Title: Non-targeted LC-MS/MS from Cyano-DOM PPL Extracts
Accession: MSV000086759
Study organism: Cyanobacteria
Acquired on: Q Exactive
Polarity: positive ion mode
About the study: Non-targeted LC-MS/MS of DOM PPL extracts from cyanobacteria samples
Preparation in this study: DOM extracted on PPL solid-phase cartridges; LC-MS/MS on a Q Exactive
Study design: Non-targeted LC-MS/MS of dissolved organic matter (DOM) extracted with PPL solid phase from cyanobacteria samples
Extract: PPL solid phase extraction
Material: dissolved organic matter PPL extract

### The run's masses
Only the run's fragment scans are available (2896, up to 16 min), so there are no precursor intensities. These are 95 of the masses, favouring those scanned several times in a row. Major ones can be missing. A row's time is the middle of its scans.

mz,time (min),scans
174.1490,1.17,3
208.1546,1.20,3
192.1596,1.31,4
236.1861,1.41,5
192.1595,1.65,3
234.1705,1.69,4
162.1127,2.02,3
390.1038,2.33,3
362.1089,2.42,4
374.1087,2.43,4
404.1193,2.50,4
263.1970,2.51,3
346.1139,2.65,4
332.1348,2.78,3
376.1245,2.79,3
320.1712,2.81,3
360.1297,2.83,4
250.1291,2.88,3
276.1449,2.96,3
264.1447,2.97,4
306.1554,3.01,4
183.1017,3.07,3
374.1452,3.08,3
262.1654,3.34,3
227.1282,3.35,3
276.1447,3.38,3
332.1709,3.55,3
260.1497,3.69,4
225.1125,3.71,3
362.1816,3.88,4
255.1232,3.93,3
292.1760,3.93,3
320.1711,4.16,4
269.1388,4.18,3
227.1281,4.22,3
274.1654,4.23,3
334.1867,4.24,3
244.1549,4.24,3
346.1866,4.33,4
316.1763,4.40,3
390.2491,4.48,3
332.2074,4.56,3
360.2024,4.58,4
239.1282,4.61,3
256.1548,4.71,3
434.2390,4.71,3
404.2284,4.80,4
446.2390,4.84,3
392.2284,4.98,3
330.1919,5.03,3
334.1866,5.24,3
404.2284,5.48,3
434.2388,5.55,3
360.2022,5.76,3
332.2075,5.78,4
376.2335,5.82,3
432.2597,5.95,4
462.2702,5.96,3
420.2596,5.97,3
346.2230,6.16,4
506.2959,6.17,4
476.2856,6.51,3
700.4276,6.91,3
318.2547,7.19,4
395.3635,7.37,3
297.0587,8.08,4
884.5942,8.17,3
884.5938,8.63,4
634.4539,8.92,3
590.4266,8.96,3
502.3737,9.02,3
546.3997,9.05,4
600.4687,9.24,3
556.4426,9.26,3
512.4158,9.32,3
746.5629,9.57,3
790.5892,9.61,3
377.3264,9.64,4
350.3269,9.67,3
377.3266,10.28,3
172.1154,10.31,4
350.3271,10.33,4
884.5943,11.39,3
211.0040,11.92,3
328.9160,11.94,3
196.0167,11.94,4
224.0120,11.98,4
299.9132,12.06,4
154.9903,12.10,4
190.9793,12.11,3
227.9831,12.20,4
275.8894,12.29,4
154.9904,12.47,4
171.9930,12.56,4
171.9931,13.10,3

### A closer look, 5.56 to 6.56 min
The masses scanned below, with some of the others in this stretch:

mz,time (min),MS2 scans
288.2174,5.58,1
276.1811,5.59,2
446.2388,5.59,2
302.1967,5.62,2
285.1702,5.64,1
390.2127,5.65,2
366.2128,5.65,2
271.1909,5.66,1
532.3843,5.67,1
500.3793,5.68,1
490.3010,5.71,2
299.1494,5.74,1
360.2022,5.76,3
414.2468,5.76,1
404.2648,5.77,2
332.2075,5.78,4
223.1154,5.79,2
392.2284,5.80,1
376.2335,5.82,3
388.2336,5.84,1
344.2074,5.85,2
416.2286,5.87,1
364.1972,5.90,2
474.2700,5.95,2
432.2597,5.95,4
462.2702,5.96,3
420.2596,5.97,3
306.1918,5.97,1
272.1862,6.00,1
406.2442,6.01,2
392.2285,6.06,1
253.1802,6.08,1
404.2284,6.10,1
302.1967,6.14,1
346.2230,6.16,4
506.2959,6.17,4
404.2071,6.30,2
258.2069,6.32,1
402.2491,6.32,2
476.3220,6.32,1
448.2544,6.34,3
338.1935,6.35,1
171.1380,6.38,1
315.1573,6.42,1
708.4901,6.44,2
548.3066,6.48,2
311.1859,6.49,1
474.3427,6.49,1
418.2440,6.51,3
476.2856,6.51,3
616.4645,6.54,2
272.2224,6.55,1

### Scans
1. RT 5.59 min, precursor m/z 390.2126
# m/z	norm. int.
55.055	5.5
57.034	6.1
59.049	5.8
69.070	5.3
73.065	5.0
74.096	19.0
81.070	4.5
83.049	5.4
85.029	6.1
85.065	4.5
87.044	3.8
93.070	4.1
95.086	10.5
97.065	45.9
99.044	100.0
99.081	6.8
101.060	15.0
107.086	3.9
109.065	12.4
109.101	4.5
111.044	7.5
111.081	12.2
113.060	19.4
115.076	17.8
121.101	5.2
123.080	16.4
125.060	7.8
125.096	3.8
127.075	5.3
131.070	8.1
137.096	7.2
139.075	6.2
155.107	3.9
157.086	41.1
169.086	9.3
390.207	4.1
Likely formula C18H28O8 ([M+NH4]+, ion C18H32NO8+).
Fragment ions:
- 55.055 = C4H7+
- 57.034 = C3H5O+
- 59.049 = C3H7O+
- 69.070 = C5H9+
- 73.065 = C4H9O+
- 81.070 = C6H9+
- 83.049 = C5H7O+
- 85.029 = C4H5O2+
- 85.065 = C5H9O+
- 93.070 = C7H9+
- 95.086 = C7H11+
- 97.065 = C6H9O+
- 99.044 = C5H7O2+
- 99.081 = C6H11O+
- 101.060 = C5H9O2+
- 109.065 = C7H9O+
- 109.101 = C8H13+
- 111.044 = C6H7O2+
- 111.081 = C7H11O+
- 113.060 = C6H9O2+
- 115.076 = C6H11O2+
- 121.101 = C9H13+
- 125.060 = C7H9O2+
- 127.075 = C7H11O2+
- 131.070 = C6H11O3+
- 137.096 = C9H13O+
- 139.075 = C8H11O2+
- 157.086 = C8H13O3+
- 169.086 = C9H13O3+

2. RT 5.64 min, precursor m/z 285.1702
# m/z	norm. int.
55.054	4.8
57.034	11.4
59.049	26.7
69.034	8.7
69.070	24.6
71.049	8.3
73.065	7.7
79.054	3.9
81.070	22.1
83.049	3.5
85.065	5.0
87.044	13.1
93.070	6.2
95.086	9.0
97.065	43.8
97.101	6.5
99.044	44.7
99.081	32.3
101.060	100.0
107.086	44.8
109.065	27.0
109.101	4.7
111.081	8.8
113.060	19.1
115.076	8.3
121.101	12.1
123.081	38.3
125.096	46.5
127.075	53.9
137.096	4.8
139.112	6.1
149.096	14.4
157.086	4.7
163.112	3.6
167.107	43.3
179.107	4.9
Likely formula C15H24O5 ([M+H]+, ion C15H25O5+).
Fragment ions:
- 55.054 = C4H7+
- 57.034 = C3H5O+
- 59.049 = C3H7O+
- 69.034 = C4H5O+
- 69.070 = C5H9+
- 71.049 = C4H7O+
- 73.065 = C4H9O+
- 81.070 = C6H9+
- 85.065 = C5H9O+
- 87.044 = C4H7O2+
- 93.070 = C7H9+
- 95.086 = C7H11+
- 97.065 = C6H9O+
- 97.101 = C7H13+
- 99.044 = C5H7O2+
- 99.081 = C6H11O+
- 101.060 = C5H9O2+
- 107.086 = C8H11+
- 109.065 = C7H9O+
- 109.101 = C8H13+
- 111.081 = C7H11O+
- 113.060 = C6H9O2+
- 115.076 = C6H11O2+
- 121.101 = C9H13+
- 125.096 = C8H13O+
- 127.075 = C7H11O2+
- 137.096 = C9H13O+
- 139.112 = C9H15O+
- 149.096 = C10H13O+
- 157.086 = C8H13O3+
- 167.107 = C10H15O2+
- 179.107 = C11H15O2+

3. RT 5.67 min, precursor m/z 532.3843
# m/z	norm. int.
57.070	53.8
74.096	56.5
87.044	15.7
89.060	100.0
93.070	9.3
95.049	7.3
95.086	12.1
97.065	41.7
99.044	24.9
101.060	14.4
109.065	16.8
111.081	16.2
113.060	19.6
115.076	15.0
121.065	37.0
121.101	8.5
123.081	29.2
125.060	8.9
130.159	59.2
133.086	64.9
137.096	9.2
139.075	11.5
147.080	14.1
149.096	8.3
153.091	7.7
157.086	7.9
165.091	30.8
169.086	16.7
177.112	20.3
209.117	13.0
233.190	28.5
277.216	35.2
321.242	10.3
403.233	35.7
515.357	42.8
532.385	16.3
Ion formula probably C28H54NO8+.
Fragment ions:
- 57.070 = C4H9+
- 87.044 = C4H7O2+
- 93.070 = C7H9+
- 95.049 = C6H7O+
- 95.086 = C7H11+
- 97.065 = C6H9O+
- 99.044 = C5H7O2+
- 101.060 = C5H9O2+
- 109.065 = C7H9O+
- 111.081 = C7H11O+
- 113.060 = C6H9O2+
- 115.076 = C6H11O2+
- 121.065 = C8H9O+
- 121.101 = C9H13+
- 125.060 = C7H9O2+
- 137.096 = C9H13O+
- 139.075 = C8H11O2+
- 147.080 = C10H11O+
- 149.096 = C10H13O+
- 153.091 = C9H13O2+
- 157.086 = C8H13O3+
- 165.091 = C10H13O2+
- 169.086 = C9H13O3+
- 209.117 = C12H17O3+
- 233.190 = C16H25O+
- 277.216 = C18H29O2+
- 403.233 = C20H35O8+
- 515.357 = C28H51O8+ (loss of NH3)
- 532.385 = C28H54NO8+ (precursor)

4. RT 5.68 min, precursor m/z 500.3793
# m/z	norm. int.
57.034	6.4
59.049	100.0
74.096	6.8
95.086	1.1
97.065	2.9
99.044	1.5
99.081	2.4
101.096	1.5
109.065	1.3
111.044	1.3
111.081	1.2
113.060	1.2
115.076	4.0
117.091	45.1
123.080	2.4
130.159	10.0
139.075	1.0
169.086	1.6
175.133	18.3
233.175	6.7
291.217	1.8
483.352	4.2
Likely PPG (8), CC(O)COC(C)COC(C)COC(C)COC(C)COC(C)COC(C)COC(C)CO (C24H50O9, [M+NH4]+). Likely class: Organooxygen compounds.
Chance of each structure for C24H50O9 [M+NH4]+:
- PPG (8), CC(O)COC(C)COC(C)COC(C)COC(C)COC(C)COC(C)COC(C)CO: 71%
- CC(O)COC(C)COC(C)COC(C)COCC(C)OCC(C)OCC(C)OCC(C)O: 6%
- other: 23%
Fragment ions:
- 57.034 = C3H5O+
- 59.049 = C3H7O+
- 117.091 = C6H13O2+
- 175.133 = C9H19O3+
- 233.175 = C12H25O4+
- 483.352 = C24H51O9+ (loss of NH3)

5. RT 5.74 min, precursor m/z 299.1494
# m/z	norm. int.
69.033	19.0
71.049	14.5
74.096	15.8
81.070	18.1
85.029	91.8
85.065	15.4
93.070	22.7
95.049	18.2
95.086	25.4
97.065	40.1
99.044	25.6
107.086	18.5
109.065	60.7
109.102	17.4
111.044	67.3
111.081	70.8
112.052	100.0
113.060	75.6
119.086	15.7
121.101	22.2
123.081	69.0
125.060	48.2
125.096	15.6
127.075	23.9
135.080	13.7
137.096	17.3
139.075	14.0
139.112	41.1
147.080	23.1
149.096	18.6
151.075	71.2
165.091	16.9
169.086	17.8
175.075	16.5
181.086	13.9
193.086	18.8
Likely formula C15H22O6 ([M+H]+, ion C15H23O6+).
Fragment ions:
- 69.033 = C4H5O+
- 71.049 = C4H7O+
- 81.070 = C6H9+
- 85.029 = C4H5O2+
- 85.065 = C5H9O+
- 93.070 = C7H9+
- 95.049 = C6H7O+
- 95.086 = C7H11+
- 97.065 = C6H9O+
- 99.044 = C5H7O2+
- 107.086 = C8H11+
- 109.065 = C7H9O+
- 109.102 = C8H13+
- 111.044 = C6H7O2+
- 111.081 = C7H11O+
- 113.060 = C6H9O2+
- 119.086 = C9H11+
- 121.101 = C9H13+
- 125.060 = C7H9O2+
- 125.096 = C8H13O+
- 127.075 = C7H11O2+
- 135.080 = C9H11O+
- 137.096 = C9H13O+
- 139.075 = C8H11O2+
- 139.112 = C9H15O+
- 147.080 = C10H11O+
- 149.096 = C10H13O+
- 151.075 = C9H11O2+
- 165.091 = C10H13O2+
- 169.086 = C9H13O3+
- 181.086 = C10H13O3+
- 193.086 = C11H13O3+

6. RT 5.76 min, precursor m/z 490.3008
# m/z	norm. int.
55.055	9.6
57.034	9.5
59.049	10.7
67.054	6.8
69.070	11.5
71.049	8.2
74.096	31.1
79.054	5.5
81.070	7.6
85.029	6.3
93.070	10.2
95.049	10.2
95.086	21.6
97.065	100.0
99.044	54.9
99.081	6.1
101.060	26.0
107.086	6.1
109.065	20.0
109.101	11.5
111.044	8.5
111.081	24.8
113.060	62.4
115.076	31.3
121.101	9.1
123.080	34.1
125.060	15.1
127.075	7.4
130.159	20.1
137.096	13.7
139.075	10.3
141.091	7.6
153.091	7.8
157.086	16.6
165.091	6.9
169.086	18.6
Ion formula probably C24H44NO9+.
Fragment ions:
- 55.055 = C4H7+
- 57.034 = C3H5O+
- 59.049 = C3H7O+
- 67.054 = C5H7+
- 69.070 = C5H9+
- 71.049 = C4H7O+
- 79.054 = C6H7+
- 81.070 = C6H9+
- 85.029 = C4H5O2+
- 93.070 = C7H9+
- 95.049 = C6H7O+
- 95.086 = C7H11+
- 97.065 = C6H9O+
- 99.044 = C5H7O2+
- 99.081 = C6H11O+
- 101.060 = C5H9O2+
- 107.086 = C8H11+
- 109.065 = C7H9O+
- 109.101 = C8H13+
- 111.044 = C6H7O2+
- 111.081 = C7H11O+
- 113.060 = C6H9O2+
- 115.076 = C6H11O2+
- 121.101 = C9H13+
- 125.060 = C7H9O2+
- 127.075 = C7H11O2+
- 137.096 = C9H13O+
- 139.075 = C8H11O2+
- 141.091 = C8H13O2+
- 153.091 = C9H13O2+
- 157.086 = C8H13O3+
- 165.091 = C10H13O2+
- 169.086 = C9H13O3+

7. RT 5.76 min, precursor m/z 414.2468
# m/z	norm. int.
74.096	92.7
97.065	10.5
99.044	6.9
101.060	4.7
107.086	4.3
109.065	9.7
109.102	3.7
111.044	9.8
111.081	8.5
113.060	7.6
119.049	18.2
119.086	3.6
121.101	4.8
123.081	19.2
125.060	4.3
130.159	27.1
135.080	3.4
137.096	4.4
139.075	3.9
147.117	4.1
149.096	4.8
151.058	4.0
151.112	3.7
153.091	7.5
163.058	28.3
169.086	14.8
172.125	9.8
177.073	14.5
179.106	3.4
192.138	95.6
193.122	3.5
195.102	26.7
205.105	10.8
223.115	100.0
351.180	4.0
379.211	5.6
Small ions: 130.159 C8H20N+, 74.096 C4H12N+. No confident formula. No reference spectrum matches.

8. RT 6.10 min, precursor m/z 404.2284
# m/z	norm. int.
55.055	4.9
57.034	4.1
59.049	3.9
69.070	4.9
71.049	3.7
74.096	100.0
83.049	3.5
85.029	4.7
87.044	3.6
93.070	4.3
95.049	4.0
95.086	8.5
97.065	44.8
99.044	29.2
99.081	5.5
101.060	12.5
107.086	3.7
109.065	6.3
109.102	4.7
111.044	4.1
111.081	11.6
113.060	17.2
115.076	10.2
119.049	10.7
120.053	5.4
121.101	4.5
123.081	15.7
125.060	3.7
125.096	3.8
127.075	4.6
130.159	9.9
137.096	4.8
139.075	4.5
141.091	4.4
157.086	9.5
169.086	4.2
Ion formula probably C19H34NO8+.
Fragment ions:
- 55.055 = C4H7+
- 57.034 = C3H5O+
- 69.070 = C5H9+
- 85.029 = C4H5O2+
- 93.070 = C7H9+
- 95.086 = C7H11+
- 97.065 = C6H9O+
- 99.044 = C5H7O2+
- 99.081 = C6H11O+
- 101.060 = C5H9O2+
- 109.065 = C7H9O+
- 109.102 = C8H13+
- 111.044 = C6H7O2+
- 111.081 = C7H11O+
- 113.060 = C6H9O2+
- 115.076 = C6H11O2+
- 119.049 = C8H7O+
- 121.101 = C9H13+
- 127.075 = C7H11O2+
- 137.096 = C9H13O+
- 139.075 = C8H11O2+
- 141.091 = C8H13O2+
- 157.086 = C8H13O3+
- 169.086 = C9H13O3+

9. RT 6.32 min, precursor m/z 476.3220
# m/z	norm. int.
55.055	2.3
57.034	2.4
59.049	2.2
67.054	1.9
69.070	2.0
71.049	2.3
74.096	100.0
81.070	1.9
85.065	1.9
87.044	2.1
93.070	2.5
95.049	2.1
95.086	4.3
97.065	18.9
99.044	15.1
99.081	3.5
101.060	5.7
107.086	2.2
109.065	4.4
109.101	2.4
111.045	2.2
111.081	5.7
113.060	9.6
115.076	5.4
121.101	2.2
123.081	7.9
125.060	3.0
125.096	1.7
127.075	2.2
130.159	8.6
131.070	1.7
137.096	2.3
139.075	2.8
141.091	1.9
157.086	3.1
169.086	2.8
Ion formula probably C24H46NO8+. A better scan would help confirm this.
Fragment ions:
- 95.086 = C7H11+
- 97.065 = C6H9O+
- 99.044 = C5H7O2+
- 101.060 = C5H9O2+
- 109.065 = C7H9O+
- 111.081 = C7H11O+
- 113.060 = C6H9O2+
- 115.076 = C6H11O2+

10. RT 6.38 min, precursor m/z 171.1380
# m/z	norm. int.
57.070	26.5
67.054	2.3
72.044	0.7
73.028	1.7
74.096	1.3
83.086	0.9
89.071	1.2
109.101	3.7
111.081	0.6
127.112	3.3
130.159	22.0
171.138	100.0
Ion formula probably C10H19O2+.
Chance of each structure for C10H20O3 [M+H-H2O]+:
- 2-hydroxyethyl octanoate, CCCCCCCC(=O)OCCO: 45%
- other: 55%
Fragment ions:
- 57.070 = C4H9+
- 67.054 = C5H7+
- 73.028 = C3H5O2+ (loss of C7H14)
- 109.101 = C8H13+ (loss of C2H6O2)
- 127.112 = C8H15O+ (loss of C2H4O)
- 171.138 = C10H19O2+ (precursor)

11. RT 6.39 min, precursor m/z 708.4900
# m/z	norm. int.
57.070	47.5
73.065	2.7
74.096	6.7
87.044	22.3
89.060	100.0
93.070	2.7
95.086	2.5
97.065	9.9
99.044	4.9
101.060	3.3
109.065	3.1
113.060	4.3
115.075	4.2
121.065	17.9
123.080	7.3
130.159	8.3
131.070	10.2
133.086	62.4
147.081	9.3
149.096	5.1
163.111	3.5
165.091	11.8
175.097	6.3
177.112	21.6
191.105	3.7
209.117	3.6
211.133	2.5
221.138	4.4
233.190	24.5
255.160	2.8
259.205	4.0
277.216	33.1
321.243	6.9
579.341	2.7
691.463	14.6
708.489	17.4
[M+NH4]+ of C36H66O12; best candidate, uncertain: Octoxynol-11, CC(C)(C)CC(C)(C)c1ccc(OCCOCCOCCOCCOCCOCCOCCOCCOCCOCCOCCO)cc1. Likely class: Benzene and substituted derivatives.
Chance of each structure for C36H66O12 [M+NH4]+:
- Octoxynol-11, CC(C)(C)CC(C)(C)c1ccc(OCCOCCOCCOCCOCCOCCOCCOCCOCCOCCOCCO)cc1: 65%
- CCCCCCCCc1ccc(OCCOCCOCCOCCOCCOCCOCCOCCOCCOCCOCCO)cc1: 3%
- other: 32%
Fragment ions:
- 57.070 = C4H9+
- 87.044 = C4H7O2+
- 89.060 = C4H9O2+
- 97.065 = C6H9O+
- 99.044 = C5H7O2+
- 113.060 = C6H9O2+
- 115.075 = C6H11O2+
- 121.065 = C8H9O+
- 131.070 = C6H11O3+
- 133.086 = C6H13O3+
- 147.081 = C10H11O+
- 149.096 = C10H13O+
- 165.091 = C10H13O2+
- 175.097 = C8H15O4+
- 177.112 = C8H17O4+
- 221.138 = C10H21O5+
- 233.190 = C16H25O+
- 259.205 = C18H27O+
- 277.216 = C18H29O2+
- 321.243 = C20H33O3+
- 691.463 = C36H67O12+ (loss of NH3)
- 708.489 = C36H70NO12+ (precursor)

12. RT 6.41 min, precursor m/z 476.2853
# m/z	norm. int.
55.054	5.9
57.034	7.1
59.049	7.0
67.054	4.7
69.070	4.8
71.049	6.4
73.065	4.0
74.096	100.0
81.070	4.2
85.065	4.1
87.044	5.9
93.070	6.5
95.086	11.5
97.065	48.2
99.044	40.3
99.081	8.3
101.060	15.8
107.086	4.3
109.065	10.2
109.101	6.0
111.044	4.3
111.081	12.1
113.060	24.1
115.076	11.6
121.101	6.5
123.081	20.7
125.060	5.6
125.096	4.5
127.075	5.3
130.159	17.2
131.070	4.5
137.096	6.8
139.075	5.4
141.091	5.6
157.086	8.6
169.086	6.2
Ion formula probably C23H42NO9+.
Fragment ions:
- 55.054 = C4H7+
- 57.034 = C3H5O+
- 59.049 = C3H7O+
- 67.054 = C5H7+
- 69.070 = C5H9+
- 71.049 = C4H7O+
- 74.096 = C4H12N+
- 81.070 = C6H9+
- 85.065 = C5H9O+
- 87.044 = C4H7O2+
- 93.070 = C7H9+
- 95.086 = C7H11+
- 97.065 = C6H9O+
- 99.044 = C5H7O2+
- 99.081 = C6H11O+
- 101.060 = C5H9O2+
- 107.086 = C8H11+
- 109.065 = C7H9O+
- 109.101 = C8H13+
- 111.044 = C6H7O2+
- 111.081 = C7H11O+
- 113.060 = C6H9O2+
- 115.076 = C6H11O2+
- 121.101 = C9H13+
- 125.060 = C7H9O2+
- 125.096 = C8H13O+
- 127.075 = C7H11O2+
- 130.159 = C8H20N+
- 131.070 = C6H11O3+
- 137.096 = C9H13O+
- 139.075 = C8H11O2+
- 141.091 = C8H13O2+
- 157.086 = C8H13O3+
- 169.086 = C9H13O3+

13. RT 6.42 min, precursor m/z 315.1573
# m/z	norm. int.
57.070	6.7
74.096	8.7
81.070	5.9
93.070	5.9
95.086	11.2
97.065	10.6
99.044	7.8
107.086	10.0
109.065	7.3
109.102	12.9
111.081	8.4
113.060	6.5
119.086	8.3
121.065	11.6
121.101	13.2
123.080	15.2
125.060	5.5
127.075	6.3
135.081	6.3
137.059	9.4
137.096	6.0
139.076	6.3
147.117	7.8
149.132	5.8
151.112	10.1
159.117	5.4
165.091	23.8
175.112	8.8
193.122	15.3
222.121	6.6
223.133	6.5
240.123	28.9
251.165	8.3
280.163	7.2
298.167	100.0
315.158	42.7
Ion formula probably C17H24NaO4+. This ion alone may not settle the call.
Fragment ions:
- 57.070 = C4H9+
- 81.070 = C6H9+
- 93.070 = C7H9+
- 95.086 = C7H11+
- 97.065 = C6H9O+
- 99.044 = C5H7O2+
- 107.086 = C8H11+
- 109.065 = C7H9O+
- 109.102 = C8H13+
- 111.081 = C7H11O+
- 113.060 = C6H9O2+
- 119.086 = C9H11+
- 121.065 = C8H9O+
- 121.101 = C9H13+
- 125.060 = C7H9O2+
- 127.075 = C7H11O2+
- 135.081 = C9H11O+
- 137.059 = C8H9O2+
- 137.096 = C9H13O+
- 139.076 = C8H11O2+
- 147.117 = C11H15+
- 149.132 = C11H17+
- 151.112 = C10H15O+
- 159.117 = C12H15+
- 165.091 = C10H13O2+
- 175.112 = C12H15O+
- 193.122 = C12H17O2+
- 223.133 = C13H19O3+ (loss of C4H5NaO)
- 251.165 = C15H23O3+ (loss of C2HNaO)
- 315.158 = C17H24NaO4+ (precursor)

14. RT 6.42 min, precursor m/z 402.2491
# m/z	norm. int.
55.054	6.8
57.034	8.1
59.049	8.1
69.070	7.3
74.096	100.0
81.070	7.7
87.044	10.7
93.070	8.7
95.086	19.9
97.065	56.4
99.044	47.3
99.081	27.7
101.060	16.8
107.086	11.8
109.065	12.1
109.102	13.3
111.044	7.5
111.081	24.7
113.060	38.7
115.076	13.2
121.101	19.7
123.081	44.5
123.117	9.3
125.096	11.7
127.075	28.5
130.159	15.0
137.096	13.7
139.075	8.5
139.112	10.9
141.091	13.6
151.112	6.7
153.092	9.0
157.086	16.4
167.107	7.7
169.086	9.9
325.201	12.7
Ion formula probably C20H36NO7+.
Fragment ions:
- 55.054 = C4H7+
- 57.034 = C3H5O+
- 59.049 = C3H7O+
- 69.070 = C5H9+
- 81.070 = C6H9+
- 87.044 = C4H7O2+
- 93.070 = C7H9+
- 95.086 = C7H11+
- 97.065 = C6H9O+
- 99.044 = C5H7O2+
- 99.081 = C6H11O+
- 101.060 = C5H9O2+
- 107.086 = C8H11+
- 109.065 = C7H9O+
- 109.102 = C8H13+
- 111.044 = C6H7O2+
- 111.081 = C7H11O+
- 113.060 = C6H9O2+
- 115.076 = C6H11O2+
- 121.101 = C9H13+
- 123.117 = C9H15+
- 125.096 = C8H13O+
- 127.075 = C7H11O2+
- 137.096 = C9H13O+
- 139.075 = C8H11O2+
- 139.112 = C9H15O+
- 141.091 = C8H13O2+
- 151.112 = C10H15O+
- 153.092 = C9H13O2+
- 157.086 = C8H13O3+
- 167.107 = C10H15O2+
- 169.086 = C9H13O3+
- 325.201 = C18H29O5+ (loss of C2H7NO2)

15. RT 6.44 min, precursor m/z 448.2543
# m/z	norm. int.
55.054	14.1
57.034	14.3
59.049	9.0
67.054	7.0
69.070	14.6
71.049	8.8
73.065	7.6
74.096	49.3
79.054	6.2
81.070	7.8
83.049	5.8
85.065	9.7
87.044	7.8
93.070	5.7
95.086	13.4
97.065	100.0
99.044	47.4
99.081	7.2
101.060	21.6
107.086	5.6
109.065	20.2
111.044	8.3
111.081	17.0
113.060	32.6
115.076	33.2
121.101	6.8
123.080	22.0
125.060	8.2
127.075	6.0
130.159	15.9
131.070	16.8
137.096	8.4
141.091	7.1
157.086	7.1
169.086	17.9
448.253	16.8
Formula candidates: C21H38NO9+ 0.53. Assuming C21H38NO9+: peaks explained: 169.086 C9H13O3+, 157.086 C8H13O3+, 141.091 C8H13O2+, 137.096 C9H13O+, 131.070 C6H11O3+, 127.075 C7H11O2+, 125.060 C7H9O2+, 121.101 C9H13+, 115.076 C6H11O2+, 113.060 C6H9O2+, 111.081 C7H11O+, 111.044 C6H7O2+, 109.065 C7H9O+, 107.086 C8H11+, 101.060 C5H9O2+, 99.081 C6H11O+, 99.044 C5H7O2+, 97.065 C6H9O+, 95.086 C7H11+, 93.070 C7H9+, 87.044 C4H7O2+, 85.065 C5H9O+, 83.049 C5H7O+, 81.070 C6H9+, 79.054 C6H7+, 73.065 C4H9O+, 71.049 C4H7O+, 69.070 C5H9+, 67.054 C5H7+, 59.049 C3H7O+, 57.034 C3H5O+, 55.054 C4H7+. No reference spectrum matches.

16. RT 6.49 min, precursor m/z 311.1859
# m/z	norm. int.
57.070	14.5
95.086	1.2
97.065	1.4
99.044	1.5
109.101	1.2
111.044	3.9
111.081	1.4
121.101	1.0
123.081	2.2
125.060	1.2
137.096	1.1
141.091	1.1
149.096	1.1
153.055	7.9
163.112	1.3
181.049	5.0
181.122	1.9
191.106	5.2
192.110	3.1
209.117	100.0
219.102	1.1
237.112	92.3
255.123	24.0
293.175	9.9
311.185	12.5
Likely formula C17H26O5 ([M+H]+, ion C17H27O5+).
Fragment ions:
- 57.070 = C4H9+
- 153.055 = C8H9O3+
- 181.049 = C9H9O4+
- 191.106 = C12H15O2+
- 209.117 = C12H17O3+
- 237.112 = C13H17O4+ (loss of C4H10O)
- 255.123 = C13H19O5+ (loss of C4H8)
- 293.175 = C17H25O4+ (loss of H2O)
- 311.185 = C17H27O5+ (precursor)

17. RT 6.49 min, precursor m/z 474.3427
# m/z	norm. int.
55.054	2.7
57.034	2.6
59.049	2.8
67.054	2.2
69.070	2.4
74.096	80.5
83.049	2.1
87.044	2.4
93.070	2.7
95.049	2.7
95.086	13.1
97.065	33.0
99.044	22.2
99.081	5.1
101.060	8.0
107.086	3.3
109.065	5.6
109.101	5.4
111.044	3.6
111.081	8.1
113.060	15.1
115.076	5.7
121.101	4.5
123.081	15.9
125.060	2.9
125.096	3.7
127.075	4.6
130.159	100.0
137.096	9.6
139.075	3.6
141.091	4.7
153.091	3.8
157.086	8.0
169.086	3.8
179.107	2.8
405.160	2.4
Formula candidates: C25H48NO7+ 0.55. Assuming C25H48NO7+: assigned ions: 157.086 C8H13O3+, 141.091 C8H13O2+, 137.096 C9H13O+, 130.159 C8H20N+, 127.075 C7H11O2+, 121.101 C9H13+, 115.076 C6H11O2+, 113.060 C6H9O2+, 111.081 C7H11O+, 109.101 C8H13+, 109.065 C7H9O+, 101.060 C5H9O2+, 99.081 C6H11O+, 99.044 C5H7O2+, 97.065 C6H9O+, 95.086 C7H11+, 74.096 C4H12N+. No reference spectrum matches.

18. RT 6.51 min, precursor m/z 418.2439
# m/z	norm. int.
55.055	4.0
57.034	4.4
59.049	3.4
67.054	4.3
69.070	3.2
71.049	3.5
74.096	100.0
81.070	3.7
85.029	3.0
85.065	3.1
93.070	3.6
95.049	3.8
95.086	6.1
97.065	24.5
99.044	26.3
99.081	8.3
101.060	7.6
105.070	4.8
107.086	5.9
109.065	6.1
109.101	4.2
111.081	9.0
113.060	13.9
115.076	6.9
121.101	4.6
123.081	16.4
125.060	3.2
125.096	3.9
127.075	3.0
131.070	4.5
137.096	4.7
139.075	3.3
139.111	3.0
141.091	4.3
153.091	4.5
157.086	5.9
Ion formula probably C20H36NO8+.
Fragment ions:
- 55.055 = C4H7+
- 57.034 = C3H5O+
- 67.054 = C5H7+
- 95.086 = C7H11+
- 97.065 = C6H9O+
- 99.044 = C5H7O2+
- 99.081 = C6H11O+
- 101.060 = C5H9O2+
- 105.070 = C8H9+
- 107.086 = C8H11+
- 109.065 = C7H9O+
- 109.101 = C8H13+
- 111.081 = C7H11O+
- 113.060 = C6H9O2+
- 115.076 = C6H11O2+
- 121.101 = C9H13+
- 131.070 = C6H11O3+
- 137.096 = C9H13O+
- 141.091 = C8H13O2+
- 153.091 = C9H13O2+
- 157.086 = C8H13O3+

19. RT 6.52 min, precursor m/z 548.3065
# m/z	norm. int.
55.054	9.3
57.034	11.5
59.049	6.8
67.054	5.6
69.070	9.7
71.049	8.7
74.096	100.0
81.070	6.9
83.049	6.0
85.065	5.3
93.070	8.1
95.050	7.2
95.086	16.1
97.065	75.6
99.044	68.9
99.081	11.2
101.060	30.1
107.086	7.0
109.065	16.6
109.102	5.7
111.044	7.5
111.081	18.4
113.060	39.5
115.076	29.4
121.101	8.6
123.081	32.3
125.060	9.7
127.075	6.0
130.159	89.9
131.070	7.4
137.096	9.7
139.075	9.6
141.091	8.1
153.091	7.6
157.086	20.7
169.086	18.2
Ion formula probably C26H46NO11+.
Fragment ions:
- 55.054 = C4H7+
- 57.034 = C3H5O+
- 59.049 = C3H7O+
- 67.054 = C5H7+
- 69.070 = C5H9+
- 71.049 = C4H7O+
- 81.070 = C6H9+
- 83.049 = C5H7O+
- 85.065 = C5H9O+
- 93.070 = C7H9+
- 95.050 = C6H7O+
- 95.086 = C7H11+
- 97.065 = C6H9O+
- 99.044 = C5H7O2+
- 99.081 = C6H11O+
- 101.060 = C5H9O2+
- 107.086 = C8H11+
- 109.065 = C7H9O+
- 109.102 = C8H13+
- 111.044 = C6H7O2+
- 111.081 = C7H11O+
- 113.060 = C6H9O2+
- 115.076 = C6H11O2+
- 121.101 = C9H13+
- 125.060 = C7H9O2+
- 127.075 = C7H11O2+
- 131.070 = C6H11O3+
- 137.096 = C9H13O+
- 139.075 = C8H11O2+
- 141.091 = C8H13O2+
- 153.091 = C9H13O2+
- 157.086 = C8H13O3+
- 169.086 = C9H13O3+

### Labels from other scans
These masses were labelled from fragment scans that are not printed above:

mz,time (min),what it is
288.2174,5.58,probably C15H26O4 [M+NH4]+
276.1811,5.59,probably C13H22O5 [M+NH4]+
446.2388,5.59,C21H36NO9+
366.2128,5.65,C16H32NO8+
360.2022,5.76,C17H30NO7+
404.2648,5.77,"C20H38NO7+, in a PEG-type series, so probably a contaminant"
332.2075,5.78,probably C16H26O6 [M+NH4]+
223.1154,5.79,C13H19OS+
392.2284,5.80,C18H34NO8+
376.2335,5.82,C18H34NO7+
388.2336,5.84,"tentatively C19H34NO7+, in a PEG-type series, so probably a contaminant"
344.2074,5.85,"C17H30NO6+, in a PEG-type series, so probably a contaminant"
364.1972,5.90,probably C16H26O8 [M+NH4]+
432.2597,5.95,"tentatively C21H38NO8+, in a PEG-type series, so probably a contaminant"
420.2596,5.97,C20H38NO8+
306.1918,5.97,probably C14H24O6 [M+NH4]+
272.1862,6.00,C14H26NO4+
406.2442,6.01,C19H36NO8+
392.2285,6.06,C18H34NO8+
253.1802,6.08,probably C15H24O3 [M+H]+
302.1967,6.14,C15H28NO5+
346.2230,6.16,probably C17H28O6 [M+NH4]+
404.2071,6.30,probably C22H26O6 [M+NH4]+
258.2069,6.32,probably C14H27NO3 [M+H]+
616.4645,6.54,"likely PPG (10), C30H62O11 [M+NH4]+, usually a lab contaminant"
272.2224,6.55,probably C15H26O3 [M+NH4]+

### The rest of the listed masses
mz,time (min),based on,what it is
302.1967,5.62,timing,probably [M+NH4]+ of the molecule that gives 285.1702 (C15H24O5)
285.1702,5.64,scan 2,probably C15H24O5 [M+H]+
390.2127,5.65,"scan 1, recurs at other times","probably C18H28O8 [M+NH4]+ (perhaps background, or a peak's tail)"
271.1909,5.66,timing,probably [M+H]+ of the molecule that gives 288.2174 (C15H26O4)
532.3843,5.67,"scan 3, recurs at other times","tentatively C28H54NO8+ (perhaps background, or a peak's tail)"
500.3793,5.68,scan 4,"likely PPG (8), C24H50O9 [M+NH4]+, usually a lab contaminant"
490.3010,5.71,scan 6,tentatively C24H44NO9+
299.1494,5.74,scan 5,probably C15H22O6 [M+H]+
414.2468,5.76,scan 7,unlabelled
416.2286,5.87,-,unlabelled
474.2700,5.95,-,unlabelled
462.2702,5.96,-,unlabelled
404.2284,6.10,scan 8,tentatively C19H34NO8+
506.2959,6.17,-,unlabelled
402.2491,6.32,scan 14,tentatively C20H36NO7+
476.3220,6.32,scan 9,tentatively C24H46NO8+
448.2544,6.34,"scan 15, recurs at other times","unlabelled (perhaps background, or a peak's tail)"
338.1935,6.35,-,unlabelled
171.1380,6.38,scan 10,tentatively C10H19O2+
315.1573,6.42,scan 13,tentatively C17H24NaO4+
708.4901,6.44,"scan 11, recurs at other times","tentatively Octoxynol-11, C36H66O12 [M+NH4]+, usually a lab contaminant (perhaps background, or a peak's tail)"
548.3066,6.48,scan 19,tentatively C26H46NO11+
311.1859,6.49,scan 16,probably C17H26O5 [M+H]+
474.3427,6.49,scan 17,unlabelled
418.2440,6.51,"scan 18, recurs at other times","tentatively C20H36NO8+ (perhaps background, or a peak's tail)"
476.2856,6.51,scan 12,tentatively C23H42NO9+

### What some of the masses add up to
- At 5.58 min, 2 masses probably come from one molecule, C15H26O4: 288.2174 [M+NH4]+ and 271.1909 [M+H]+.
- At 5.64 min, 2 masses probably come from one molecule, C15H24O5: 285.1702 [M+H]+ and 302.1967 [M+NH4]+.